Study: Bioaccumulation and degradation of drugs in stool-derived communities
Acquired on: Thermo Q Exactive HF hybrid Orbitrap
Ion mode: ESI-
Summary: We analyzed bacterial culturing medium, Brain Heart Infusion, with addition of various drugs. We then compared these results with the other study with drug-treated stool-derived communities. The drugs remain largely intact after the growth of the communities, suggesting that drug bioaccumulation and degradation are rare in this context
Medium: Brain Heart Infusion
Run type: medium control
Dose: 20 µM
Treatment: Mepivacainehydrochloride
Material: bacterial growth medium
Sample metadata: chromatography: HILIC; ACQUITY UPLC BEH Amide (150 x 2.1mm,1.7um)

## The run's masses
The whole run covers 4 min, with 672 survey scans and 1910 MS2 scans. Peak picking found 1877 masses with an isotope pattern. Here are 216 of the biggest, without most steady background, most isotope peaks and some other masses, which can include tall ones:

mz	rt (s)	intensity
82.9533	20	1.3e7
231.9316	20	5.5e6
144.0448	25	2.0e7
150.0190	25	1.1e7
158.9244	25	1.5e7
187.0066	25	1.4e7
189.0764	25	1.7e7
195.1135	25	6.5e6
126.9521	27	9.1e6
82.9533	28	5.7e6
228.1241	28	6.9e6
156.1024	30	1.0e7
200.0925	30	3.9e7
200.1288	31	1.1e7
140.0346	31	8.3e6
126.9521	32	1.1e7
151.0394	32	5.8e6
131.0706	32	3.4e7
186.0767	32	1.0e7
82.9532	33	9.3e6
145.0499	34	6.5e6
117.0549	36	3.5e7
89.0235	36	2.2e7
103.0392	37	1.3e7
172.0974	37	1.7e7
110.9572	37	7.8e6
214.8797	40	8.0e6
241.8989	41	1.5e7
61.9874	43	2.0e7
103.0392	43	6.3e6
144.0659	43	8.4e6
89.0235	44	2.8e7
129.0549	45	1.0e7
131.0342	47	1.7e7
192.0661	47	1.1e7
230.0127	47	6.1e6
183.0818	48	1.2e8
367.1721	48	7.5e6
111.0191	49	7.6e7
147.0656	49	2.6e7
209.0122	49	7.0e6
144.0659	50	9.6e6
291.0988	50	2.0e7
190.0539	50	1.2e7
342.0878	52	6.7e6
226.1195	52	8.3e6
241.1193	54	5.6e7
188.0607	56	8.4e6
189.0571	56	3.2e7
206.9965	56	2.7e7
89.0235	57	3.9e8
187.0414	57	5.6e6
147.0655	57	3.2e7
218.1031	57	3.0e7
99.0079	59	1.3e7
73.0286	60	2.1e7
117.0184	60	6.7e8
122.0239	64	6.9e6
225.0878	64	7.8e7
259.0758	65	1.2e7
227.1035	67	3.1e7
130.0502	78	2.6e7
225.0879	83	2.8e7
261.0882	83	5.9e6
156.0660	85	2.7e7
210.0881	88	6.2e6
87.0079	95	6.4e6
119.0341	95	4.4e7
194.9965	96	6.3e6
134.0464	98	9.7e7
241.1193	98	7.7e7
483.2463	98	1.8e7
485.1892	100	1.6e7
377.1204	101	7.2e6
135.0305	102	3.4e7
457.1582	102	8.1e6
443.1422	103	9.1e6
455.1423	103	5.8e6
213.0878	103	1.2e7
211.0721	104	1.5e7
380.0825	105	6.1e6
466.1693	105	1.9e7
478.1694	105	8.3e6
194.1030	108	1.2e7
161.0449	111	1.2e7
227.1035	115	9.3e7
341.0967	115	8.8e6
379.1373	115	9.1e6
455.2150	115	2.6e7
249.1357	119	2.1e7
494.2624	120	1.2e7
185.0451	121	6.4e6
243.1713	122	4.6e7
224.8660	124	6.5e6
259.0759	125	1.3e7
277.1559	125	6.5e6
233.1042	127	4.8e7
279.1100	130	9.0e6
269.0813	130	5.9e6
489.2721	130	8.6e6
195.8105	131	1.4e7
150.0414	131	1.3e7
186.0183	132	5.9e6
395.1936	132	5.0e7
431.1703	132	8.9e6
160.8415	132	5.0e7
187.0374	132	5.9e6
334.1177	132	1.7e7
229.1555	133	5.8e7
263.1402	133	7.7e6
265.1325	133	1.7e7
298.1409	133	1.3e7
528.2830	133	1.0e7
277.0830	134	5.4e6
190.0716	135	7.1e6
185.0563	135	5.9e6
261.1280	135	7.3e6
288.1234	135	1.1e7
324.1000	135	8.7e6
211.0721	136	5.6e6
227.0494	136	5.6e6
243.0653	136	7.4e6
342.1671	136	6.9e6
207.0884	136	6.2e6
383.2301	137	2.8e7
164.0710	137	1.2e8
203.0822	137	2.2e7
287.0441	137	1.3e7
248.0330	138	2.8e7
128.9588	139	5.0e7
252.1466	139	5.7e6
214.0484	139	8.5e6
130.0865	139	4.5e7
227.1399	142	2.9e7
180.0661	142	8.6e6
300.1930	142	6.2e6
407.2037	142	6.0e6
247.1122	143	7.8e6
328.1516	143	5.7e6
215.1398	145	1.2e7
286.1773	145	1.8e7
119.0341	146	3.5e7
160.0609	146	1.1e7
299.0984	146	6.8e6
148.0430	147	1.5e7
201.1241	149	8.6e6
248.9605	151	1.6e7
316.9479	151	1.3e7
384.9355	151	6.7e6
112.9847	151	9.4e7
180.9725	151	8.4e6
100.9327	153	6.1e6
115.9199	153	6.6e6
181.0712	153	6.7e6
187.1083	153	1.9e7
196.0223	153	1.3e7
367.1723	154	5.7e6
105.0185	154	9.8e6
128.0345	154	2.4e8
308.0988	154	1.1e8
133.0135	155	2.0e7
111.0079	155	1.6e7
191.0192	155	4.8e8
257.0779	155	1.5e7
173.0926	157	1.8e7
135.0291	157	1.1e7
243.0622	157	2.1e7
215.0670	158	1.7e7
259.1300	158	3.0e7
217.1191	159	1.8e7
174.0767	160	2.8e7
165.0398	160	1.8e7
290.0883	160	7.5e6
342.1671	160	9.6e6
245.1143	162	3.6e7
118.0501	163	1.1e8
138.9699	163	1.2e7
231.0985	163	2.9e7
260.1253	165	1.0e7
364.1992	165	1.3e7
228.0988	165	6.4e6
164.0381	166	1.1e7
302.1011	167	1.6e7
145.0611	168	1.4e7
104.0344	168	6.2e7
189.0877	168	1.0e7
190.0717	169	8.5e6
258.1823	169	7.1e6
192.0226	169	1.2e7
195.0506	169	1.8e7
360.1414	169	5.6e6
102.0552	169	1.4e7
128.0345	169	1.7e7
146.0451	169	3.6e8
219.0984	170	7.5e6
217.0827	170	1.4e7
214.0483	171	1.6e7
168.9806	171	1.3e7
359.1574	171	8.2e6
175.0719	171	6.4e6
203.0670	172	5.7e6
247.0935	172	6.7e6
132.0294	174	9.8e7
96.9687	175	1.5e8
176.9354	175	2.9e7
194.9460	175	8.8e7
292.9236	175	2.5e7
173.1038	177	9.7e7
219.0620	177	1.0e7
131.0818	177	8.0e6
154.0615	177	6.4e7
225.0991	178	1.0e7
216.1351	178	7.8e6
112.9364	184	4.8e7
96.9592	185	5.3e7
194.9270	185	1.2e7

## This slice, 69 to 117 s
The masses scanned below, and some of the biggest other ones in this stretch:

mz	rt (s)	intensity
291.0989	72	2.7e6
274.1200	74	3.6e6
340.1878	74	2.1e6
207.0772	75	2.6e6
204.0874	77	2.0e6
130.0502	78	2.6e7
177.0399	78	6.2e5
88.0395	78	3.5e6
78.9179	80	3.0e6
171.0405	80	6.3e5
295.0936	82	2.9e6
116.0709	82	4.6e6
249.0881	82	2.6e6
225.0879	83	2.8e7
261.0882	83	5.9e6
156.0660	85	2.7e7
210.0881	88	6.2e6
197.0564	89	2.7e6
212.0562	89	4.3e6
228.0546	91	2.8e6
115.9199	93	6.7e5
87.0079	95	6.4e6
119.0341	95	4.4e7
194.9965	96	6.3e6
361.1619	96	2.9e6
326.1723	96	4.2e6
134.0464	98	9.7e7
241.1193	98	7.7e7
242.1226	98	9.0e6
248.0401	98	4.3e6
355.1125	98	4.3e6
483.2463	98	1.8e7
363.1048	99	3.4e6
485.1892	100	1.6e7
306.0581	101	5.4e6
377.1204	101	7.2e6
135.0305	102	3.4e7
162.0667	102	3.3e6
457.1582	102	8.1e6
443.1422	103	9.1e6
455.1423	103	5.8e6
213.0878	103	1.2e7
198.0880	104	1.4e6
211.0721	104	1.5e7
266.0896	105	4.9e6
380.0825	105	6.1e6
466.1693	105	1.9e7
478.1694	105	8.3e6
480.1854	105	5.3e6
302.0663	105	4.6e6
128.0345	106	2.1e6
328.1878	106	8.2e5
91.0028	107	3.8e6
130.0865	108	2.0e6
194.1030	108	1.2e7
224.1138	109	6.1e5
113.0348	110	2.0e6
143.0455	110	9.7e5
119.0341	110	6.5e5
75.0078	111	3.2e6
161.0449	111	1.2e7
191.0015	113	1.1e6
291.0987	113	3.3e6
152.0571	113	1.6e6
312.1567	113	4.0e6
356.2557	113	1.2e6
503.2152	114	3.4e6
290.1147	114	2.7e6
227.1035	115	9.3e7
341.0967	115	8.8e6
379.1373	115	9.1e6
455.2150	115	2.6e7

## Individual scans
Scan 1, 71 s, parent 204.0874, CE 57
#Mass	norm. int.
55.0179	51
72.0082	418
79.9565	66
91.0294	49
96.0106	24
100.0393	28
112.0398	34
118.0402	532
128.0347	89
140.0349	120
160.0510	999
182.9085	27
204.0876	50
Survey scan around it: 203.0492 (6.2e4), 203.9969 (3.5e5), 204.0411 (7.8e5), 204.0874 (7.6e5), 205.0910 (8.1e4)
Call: The ion is C8H14NO5-. Some main peaks are unassigned, so the spectrum may be mixed. The spectrum may be mixed.

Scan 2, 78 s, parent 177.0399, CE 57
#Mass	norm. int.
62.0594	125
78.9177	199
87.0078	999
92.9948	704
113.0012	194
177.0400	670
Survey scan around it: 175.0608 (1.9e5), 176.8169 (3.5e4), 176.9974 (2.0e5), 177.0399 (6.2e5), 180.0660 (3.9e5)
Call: The ion is C6H9O6-.

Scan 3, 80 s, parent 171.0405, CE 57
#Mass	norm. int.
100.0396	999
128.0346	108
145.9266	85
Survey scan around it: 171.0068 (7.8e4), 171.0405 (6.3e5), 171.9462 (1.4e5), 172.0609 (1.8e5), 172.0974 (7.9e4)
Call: Likely formula C6H8N2O4 ([M-H]-, ion C6H7N2O4-).
Fragment ions:
- 100.0396 C4H6NO2- (C2HNO2 lost)
- 128.0346 C5H6NO3- (HNCO lost)
Possible structures for C6H8N2O4 [M-H]- (probability):
- hydantoin-5-propionic acid, O=C(O)CCC1NC(=O)NC1=O, p=34%
- 5-ethyl-5-hydroxy-2,4-dioxoimidazolidine-1-carbaldehyde, CCC1(O)C(=O)NC(=O)N1C=O, p=5%
- something else, p=61%

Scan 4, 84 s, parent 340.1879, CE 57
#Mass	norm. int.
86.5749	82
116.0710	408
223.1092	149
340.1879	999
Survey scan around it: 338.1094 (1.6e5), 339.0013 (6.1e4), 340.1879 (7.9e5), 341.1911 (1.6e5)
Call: The ion is C16H26N3O5-. This scan alone may not settle the call.
Fragment ions:
- 116.0710 C5H10NO2-
- 223.1092 C11H15N2O3- (C5H11NO2 lost)
- 340.1879 precursor

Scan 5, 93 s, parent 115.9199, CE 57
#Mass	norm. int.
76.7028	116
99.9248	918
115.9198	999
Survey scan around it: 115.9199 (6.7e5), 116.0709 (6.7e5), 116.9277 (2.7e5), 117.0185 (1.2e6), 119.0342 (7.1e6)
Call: Reads as inorganic or metal-containing ion. This scan alone may not settle the call. The spectrum may be mixed.

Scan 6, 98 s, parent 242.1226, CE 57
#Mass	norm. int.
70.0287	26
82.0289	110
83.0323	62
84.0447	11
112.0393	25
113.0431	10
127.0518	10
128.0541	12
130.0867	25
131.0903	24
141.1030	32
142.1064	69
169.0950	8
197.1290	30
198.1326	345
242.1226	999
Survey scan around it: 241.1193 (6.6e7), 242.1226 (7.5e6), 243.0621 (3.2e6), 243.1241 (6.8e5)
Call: The ion is C11H17N2O4-. What was isolated is the M+1 isotope of that ion.

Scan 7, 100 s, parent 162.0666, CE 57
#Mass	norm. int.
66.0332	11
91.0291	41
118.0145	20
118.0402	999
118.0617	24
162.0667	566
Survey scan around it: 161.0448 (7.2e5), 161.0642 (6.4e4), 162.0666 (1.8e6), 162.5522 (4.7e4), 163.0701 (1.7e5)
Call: Ion formula probably C8H8N3O-.
Fragment ions:
- 91.0291 C5H3N2- (C3H5NO lost)
- 118.0402 C6H4N3- (C2H4O lost)
- 162.0667 precursor

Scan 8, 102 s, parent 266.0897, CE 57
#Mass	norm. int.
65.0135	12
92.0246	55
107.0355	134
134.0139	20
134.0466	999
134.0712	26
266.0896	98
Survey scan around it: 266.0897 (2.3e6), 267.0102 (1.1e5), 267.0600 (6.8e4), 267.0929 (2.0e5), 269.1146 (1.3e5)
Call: Likely Adenosine, Nc1ncnc2c1ncn2C1OC(CO)C(O)C1O (C10H13N5O4, [M-H]-).
Fragment ions:
- 92.0246 C4H2N3- (C6H10N2O4 lost)
- 134.0466 C5H4N5- deprotonated adenine
- 266.0896 precursor
Possible structures for C10H13N5O4 [M-H]- (probability):
- Adenosine, Nc1ncnc2c1ncn2C1OC(CO)C(O)C1O, p=78%
- something else, p=22%

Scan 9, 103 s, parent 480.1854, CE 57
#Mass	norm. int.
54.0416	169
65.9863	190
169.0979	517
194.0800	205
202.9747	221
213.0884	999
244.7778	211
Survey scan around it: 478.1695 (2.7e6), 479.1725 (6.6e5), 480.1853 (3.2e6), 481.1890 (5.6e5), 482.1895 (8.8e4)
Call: Candidate ion formulas, none certain: C16H35NO13P- 0.42. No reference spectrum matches.

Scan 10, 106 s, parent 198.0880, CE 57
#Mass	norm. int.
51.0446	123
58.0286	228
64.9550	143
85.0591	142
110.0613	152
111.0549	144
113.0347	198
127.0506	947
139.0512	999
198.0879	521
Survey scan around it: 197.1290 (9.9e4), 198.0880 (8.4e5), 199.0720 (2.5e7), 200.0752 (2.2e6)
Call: The ion is C8H12N3O3-. This scan alone may not settle the call.
Fragment ions:
- 58.0286 C2H4NO- (C6H8N2O2 lost)
- 110.0613 C6H8NO- (C2H4N2O2 lost)
- 111.0549 C5H7N2O- (C3H5NO2 lost)
- 113.0347 C4H5N2O2- (C4H7NO lost)
- 127.0506 C5H7N2O2- (C3H5NO lost)
- 139.0512 C6H7N2O2- (C2H5NO lost)
- 198.0879 precursor

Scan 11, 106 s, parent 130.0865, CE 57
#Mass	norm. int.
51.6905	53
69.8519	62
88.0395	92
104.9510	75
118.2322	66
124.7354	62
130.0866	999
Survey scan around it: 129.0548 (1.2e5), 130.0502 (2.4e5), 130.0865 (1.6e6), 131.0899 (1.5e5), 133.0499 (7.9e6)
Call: Ion formula probably C6H12NO2-. This scan alone may not settle the call.

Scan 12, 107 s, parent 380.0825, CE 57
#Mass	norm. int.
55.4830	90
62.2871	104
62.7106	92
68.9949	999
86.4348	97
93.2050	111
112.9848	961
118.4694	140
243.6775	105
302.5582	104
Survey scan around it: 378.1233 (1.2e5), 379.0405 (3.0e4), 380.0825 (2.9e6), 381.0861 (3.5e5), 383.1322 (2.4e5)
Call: Elutes with scan 8, and together they fit one molecule, C10H13N5O4, as [M-H]- there and [M+CF3COO]- here. Likely Adenosine, Nc1ncnc2c1ncn2C1OC(CO)C(O)C1O (C10H13N5O4, [M+CF3COO]-). Another ion of the same compound would help confirm this.
Fragment ions:
- 68.9949 CF3-
- 112.9848 C2F3O2-

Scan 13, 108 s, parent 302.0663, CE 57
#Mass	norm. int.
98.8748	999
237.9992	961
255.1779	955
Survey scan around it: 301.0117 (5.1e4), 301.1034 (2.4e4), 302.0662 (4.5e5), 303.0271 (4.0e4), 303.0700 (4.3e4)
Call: Elutes with scan 8, and together they fit one molecule, C10H13N5O4, as [M-H]- there and [M+Cl]- here. The ion is then C10H13ClN5O4-.

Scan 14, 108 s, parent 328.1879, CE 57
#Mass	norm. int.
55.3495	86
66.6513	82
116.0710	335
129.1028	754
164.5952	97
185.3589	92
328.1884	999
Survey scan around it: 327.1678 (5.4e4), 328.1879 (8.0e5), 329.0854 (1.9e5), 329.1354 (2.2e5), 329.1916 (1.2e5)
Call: Ion formula probably C15H26N3O5-.
Fragment ions:
- 116.0710 C5H10NO2-
- 129.1028 C6H13N2O- (C9H13NO4 lost)
- 328.1884 precursor

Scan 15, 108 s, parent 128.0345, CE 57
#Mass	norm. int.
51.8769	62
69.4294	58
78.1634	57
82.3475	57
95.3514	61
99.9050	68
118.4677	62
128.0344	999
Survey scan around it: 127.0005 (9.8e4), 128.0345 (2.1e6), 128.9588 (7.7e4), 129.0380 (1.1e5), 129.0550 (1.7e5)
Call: The ion is C5H6NO3-. This scan alone may not settle the call.

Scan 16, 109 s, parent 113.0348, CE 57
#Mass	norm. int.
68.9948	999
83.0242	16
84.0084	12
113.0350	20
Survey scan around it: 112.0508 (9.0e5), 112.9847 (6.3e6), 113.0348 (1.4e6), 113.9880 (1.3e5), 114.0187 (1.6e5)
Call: The ion is C4H5N2O2-. May be an in-source fragment. Some main peaks are unassigned, so the spectrum may be mixed. The spectrum may be mixed.

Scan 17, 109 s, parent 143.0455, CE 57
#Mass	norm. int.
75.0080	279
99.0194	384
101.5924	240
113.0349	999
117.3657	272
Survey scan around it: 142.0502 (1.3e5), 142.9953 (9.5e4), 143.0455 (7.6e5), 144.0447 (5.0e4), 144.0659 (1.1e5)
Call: Likely formula C5H8N2O3 ([M-H]-, ion C5H7N2O3-).
Fragment ions:
- 75.0080 C2H3O3- (C3H4N2 lost)
- 99.0194 C3H3N2O2- (C2H4O lost)
- 113.0349 C4H5N2O2- (CH2O lost)
Possible structures for C5H8N2O3 [M-H]- (probability):
- 3-(hydroxymethyl)piperazine-2,5-dione, O=C1CNC(=O)C(CO)N1, p=13%
- 3-(2-hydroxyethyl)imidazolidine-2,4-dione, O=C1CNC(=O)N1CCO, p=9%
- something else, p=78%

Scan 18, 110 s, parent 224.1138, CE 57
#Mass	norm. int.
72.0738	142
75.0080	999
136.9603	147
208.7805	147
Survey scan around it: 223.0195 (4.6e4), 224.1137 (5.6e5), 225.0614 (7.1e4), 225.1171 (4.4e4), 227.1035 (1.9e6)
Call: Ion formula probably C8H18NO6-.
Fragment ions:
- 75.0080 C2H3O3- (C6H15NO3 lost)

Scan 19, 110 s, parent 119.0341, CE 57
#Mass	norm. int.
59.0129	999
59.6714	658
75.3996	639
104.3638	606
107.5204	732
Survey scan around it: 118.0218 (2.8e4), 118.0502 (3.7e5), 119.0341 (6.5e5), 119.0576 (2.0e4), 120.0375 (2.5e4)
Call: The ion is C4H7O4-. This scan alone may not settle the call. Some main peaks are unassigned, so the spectrum may be mixed.

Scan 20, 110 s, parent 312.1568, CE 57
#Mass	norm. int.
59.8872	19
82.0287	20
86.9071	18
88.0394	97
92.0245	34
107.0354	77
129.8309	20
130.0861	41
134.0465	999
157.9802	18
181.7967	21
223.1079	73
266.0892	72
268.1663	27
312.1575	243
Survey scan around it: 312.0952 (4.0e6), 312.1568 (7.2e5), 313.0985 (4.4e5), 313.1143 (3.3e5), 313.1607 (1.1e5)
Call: Likely formula C14H23N3O5 ([M-H]-, ion C14H22N3O5-). This scan alone may not settle the call. The spectrum may be mixed.
Fragment ions:
- 88.0394 C3H6NO2-
- 107.0354 C3H7O4-
- 130.0861 C6H12NO2- (C8H10N2O3 lost)
- 134.0465 C4H8NO4- (C10H14N2O lost)
- 223.1079 C11H15N2O3- (C3H7NO2 lost)
- 312.1575 precursor
Possible structures for C14H23N3O5 [M-H]- (probability):
- CCC(C)C(NC(=O)C1CCC(=O)N1)C(=O)NC(C)C(=O)O (in silico), p=9%
- CC(C)CC(NC(=O)C1CCC(=O)N1)C(=O)NC(C)C(=O)O (in silico), p=4%
- something else, p=87%

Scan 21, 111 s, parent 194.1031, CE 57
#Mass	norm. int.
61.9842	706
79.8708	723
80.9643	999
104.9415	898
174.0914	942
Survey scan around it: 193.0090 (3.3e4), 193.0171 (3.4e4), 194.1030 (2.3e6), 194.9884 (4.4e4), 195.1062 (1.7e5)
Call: Ion formula probably C7H16NO5-. Some main peaks are unassigned, so the spectrum may be mixed.

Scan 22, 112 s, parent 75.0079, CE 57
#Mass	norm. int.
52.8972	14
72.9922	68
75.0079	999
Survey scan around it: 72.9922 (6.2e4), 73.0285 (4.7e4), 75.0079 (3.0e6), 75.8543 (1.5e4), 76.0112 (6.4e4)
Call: The ion is C2H3O3-. This scan alone may not settle the call.

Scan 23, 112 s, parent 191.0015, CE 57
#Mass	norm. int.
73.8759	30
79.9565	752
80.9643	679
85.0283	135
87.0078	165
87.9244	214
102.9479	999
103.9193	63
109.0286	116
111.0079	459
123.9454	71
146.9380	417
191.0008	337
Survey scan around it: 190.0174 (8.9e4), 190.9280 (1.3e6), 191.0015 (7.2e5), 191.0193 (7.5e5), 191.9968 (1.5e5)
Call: Ion formula probably C6H7O5S-. The spectrum may be mixed.
Fragment ions:
- 80.9643 HO3S- (C6H6O2 lost)
- 85.0283 C4H5O2- (C2H2O3S lost)
- 87.0078 C3H3O3- (C3H4O2S lost)
- 109.0286 C6H5O2- (H2O3S lost)
- 111.0079 C5H3O3- (CH4O2S lost)
- 191.0008 precursor

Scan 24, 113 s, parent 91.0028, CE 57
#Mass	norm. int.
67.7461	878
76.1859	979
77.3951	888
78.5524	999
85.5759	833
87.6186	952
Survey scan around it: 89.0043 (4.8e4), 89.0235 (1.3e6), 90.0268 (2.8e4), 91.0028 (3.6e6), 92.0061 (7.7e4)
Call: Reads as inorganic or metal-containing ion. This scan alone may not settle the call.

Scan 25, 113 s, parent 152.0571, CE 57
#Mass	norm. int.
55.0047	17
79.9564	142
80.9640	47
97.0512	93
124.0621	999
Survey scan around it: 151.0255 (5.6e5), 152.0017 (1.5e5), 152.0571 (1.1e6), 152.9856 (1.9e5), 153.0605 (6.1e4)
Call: Ion formula probably C5H6N5O-.

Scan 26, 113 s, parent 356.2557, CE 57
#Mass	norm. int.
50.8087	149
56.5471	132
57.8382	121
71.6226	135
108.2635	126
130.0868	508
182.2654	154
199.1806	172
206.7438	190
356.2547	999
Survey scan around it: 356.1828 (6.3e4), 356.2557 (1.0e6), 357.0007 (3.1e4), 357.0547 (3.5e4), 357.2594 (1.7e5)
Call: Ion formula probably C18H34N3O4-.

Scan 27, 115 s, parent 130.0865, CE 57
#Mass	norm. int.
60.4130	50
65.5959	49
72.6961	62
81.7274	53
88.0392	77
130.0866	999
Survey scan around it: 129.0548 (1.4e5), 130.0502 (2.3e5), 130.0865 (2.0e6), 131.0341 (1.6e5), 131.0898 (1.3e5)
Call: The ion is C6H12NO2-. This scan alone may not settle the call.

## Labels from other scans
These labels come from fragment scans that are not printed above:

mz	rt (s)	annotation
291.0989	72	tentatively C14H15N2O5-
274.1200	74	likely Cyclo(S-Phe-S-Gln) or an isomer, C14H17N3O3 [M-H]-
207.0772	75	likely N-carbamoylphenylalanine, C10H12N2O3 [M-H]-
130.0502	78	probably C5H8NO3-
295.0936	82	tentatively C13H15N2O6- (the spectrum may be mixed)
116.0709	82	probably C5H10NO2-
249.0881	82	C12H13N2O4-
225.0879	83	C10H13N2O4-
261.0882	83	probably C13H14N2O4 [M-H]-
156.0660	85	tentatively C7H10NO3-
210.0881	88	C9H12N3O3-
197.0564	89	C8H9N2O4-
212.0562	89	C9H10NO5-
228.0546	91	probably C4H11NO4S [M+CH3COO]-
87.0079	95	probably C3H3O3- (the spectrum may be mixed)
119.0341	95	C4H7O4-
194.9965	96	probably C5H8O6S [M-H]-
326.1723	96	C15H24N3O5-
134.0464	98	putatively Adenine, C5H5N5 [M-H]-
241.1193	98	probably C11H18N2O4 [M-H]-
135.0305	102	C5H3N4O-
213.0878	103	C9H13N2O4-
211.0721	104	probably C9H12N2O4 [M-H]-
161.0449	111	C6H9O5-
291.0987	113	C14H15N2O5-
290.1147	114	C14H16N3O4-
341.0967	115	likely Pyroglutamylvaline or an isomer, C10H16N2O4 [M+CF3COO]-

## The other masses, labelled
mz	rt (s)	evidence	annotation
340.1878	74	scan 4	probably C16H26N3O5-
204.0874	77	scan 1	probably C8H14NO5- (the spectrum may be mixed)
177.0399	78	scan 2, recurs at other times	probably C6H9O6- (perhaps background, or a peak's tail)
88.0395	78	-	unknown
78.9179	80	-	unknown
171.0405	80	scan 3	probably C6H8N2O4 [M-H]-
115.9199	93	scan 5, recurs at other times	probably an inorganic or metal-containing ion (perhaps background, or a peak's tail)
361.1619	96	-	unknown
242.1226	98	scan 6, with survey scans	probably an isotope peak of 241.1193
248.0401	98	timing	probably [M+CF3COO]- of the molecule that gives 134.0464 (putatively Adenine)
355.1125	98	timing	probably [M+CF3COO]- of the molecule that gives 241.1193 (C11H18N2O4)
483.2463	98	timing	probably [2M-H]- of the molecule that gives 241.1193 (C11H18N2O4)
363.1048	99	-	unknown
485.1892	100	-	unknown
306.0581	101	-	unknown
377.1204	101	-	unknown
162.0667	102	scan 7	tentatively C8H8N3O-
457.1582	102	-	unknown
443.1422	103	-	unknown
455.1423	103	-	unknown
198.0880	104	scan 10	probably C8H12N3O3-
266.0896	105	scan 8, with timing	probably [M-H]- of the molecule that gives 380.0825 (likely Adenosine)
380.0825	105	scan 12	likely Adenosine, C10H13N5O4 [M+CF3COO]-
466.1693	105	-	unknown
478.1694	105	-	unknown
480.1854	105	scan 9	unknown
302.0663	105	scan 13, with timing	probably [M+Cl]- of the molecule that gives 380.0825 (likely Adenosine)
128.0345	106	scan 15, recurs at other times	probably C5H6NO3- (perhaps background, or a peak's tail)
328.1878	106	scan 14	tentatively C15H26N3O5-
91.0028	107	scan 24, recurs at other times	probably an inorganic or metal-containing ion (perhaps background, or a peak's tail)
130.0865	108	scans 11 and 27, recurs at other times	tentatively C6H12NO2- (perhaps background, or a peak's tail)
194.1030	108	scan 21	tentatively C7H16NO5- (the spectrum may be mixed)
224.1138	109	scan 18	tentatively C8H18NO6-
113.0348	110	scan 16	probably C4H5N2O2- (the spectrum may be mixed)
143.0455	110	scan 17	probably C5H8N2O3 [M-H]-
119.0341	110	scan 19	probably C4H7O4- (the spectrum may be mixed)
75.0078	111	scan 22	probably C2H3O3-
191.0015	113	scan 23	tentatively C6H7O5S- (the spectrum may be mixed)
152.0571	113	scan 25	tentatively C5H6N5O-
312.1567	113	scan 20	probably C14H23N3O5 [M-H]- (the spectrum may be mixed)
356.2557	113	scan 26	tentatively C18H34N3O4-
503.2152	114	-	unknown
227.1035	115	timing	probably [M-H]- of the molecule that gives 341.0967 (likely Pyroglutamylvaline or an isomer)
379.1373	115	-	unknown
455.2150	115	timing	probably [2M-H]- of the molecule that gives 341.0967 (likely Pyroglutamylvaline or an isomer)

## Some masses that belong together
- At 98 s, 2 masses probably come from one molecule, putatively Adenine (C5H5N5): 134.0464 [M-H]- and 248.0401 [M+CF3COO]-.
- At 98 s, 3 masses probably come from one molecule, C11H18N2O4: 241.1193 [M-H]-, 355.1125 [M+CF3COO]- and 483.2463 [2M-H]-.
- At 105 s, 3 masses probably come from one molecule, likely Adenosine (C10H13N5O4): 380.0825 [M+CF3COO]-, 266.0896 [M-H]- and 302.0663 [M+Cl]-.
- At 115 s, 3 masses probably come from one molecule, likely Pyroglutamylvaline or an isomer (C10H16N2O4): 341.0967 [M+CF3COO]-, 227.1035 [M-H]- and 455.2150 [2M-H]-.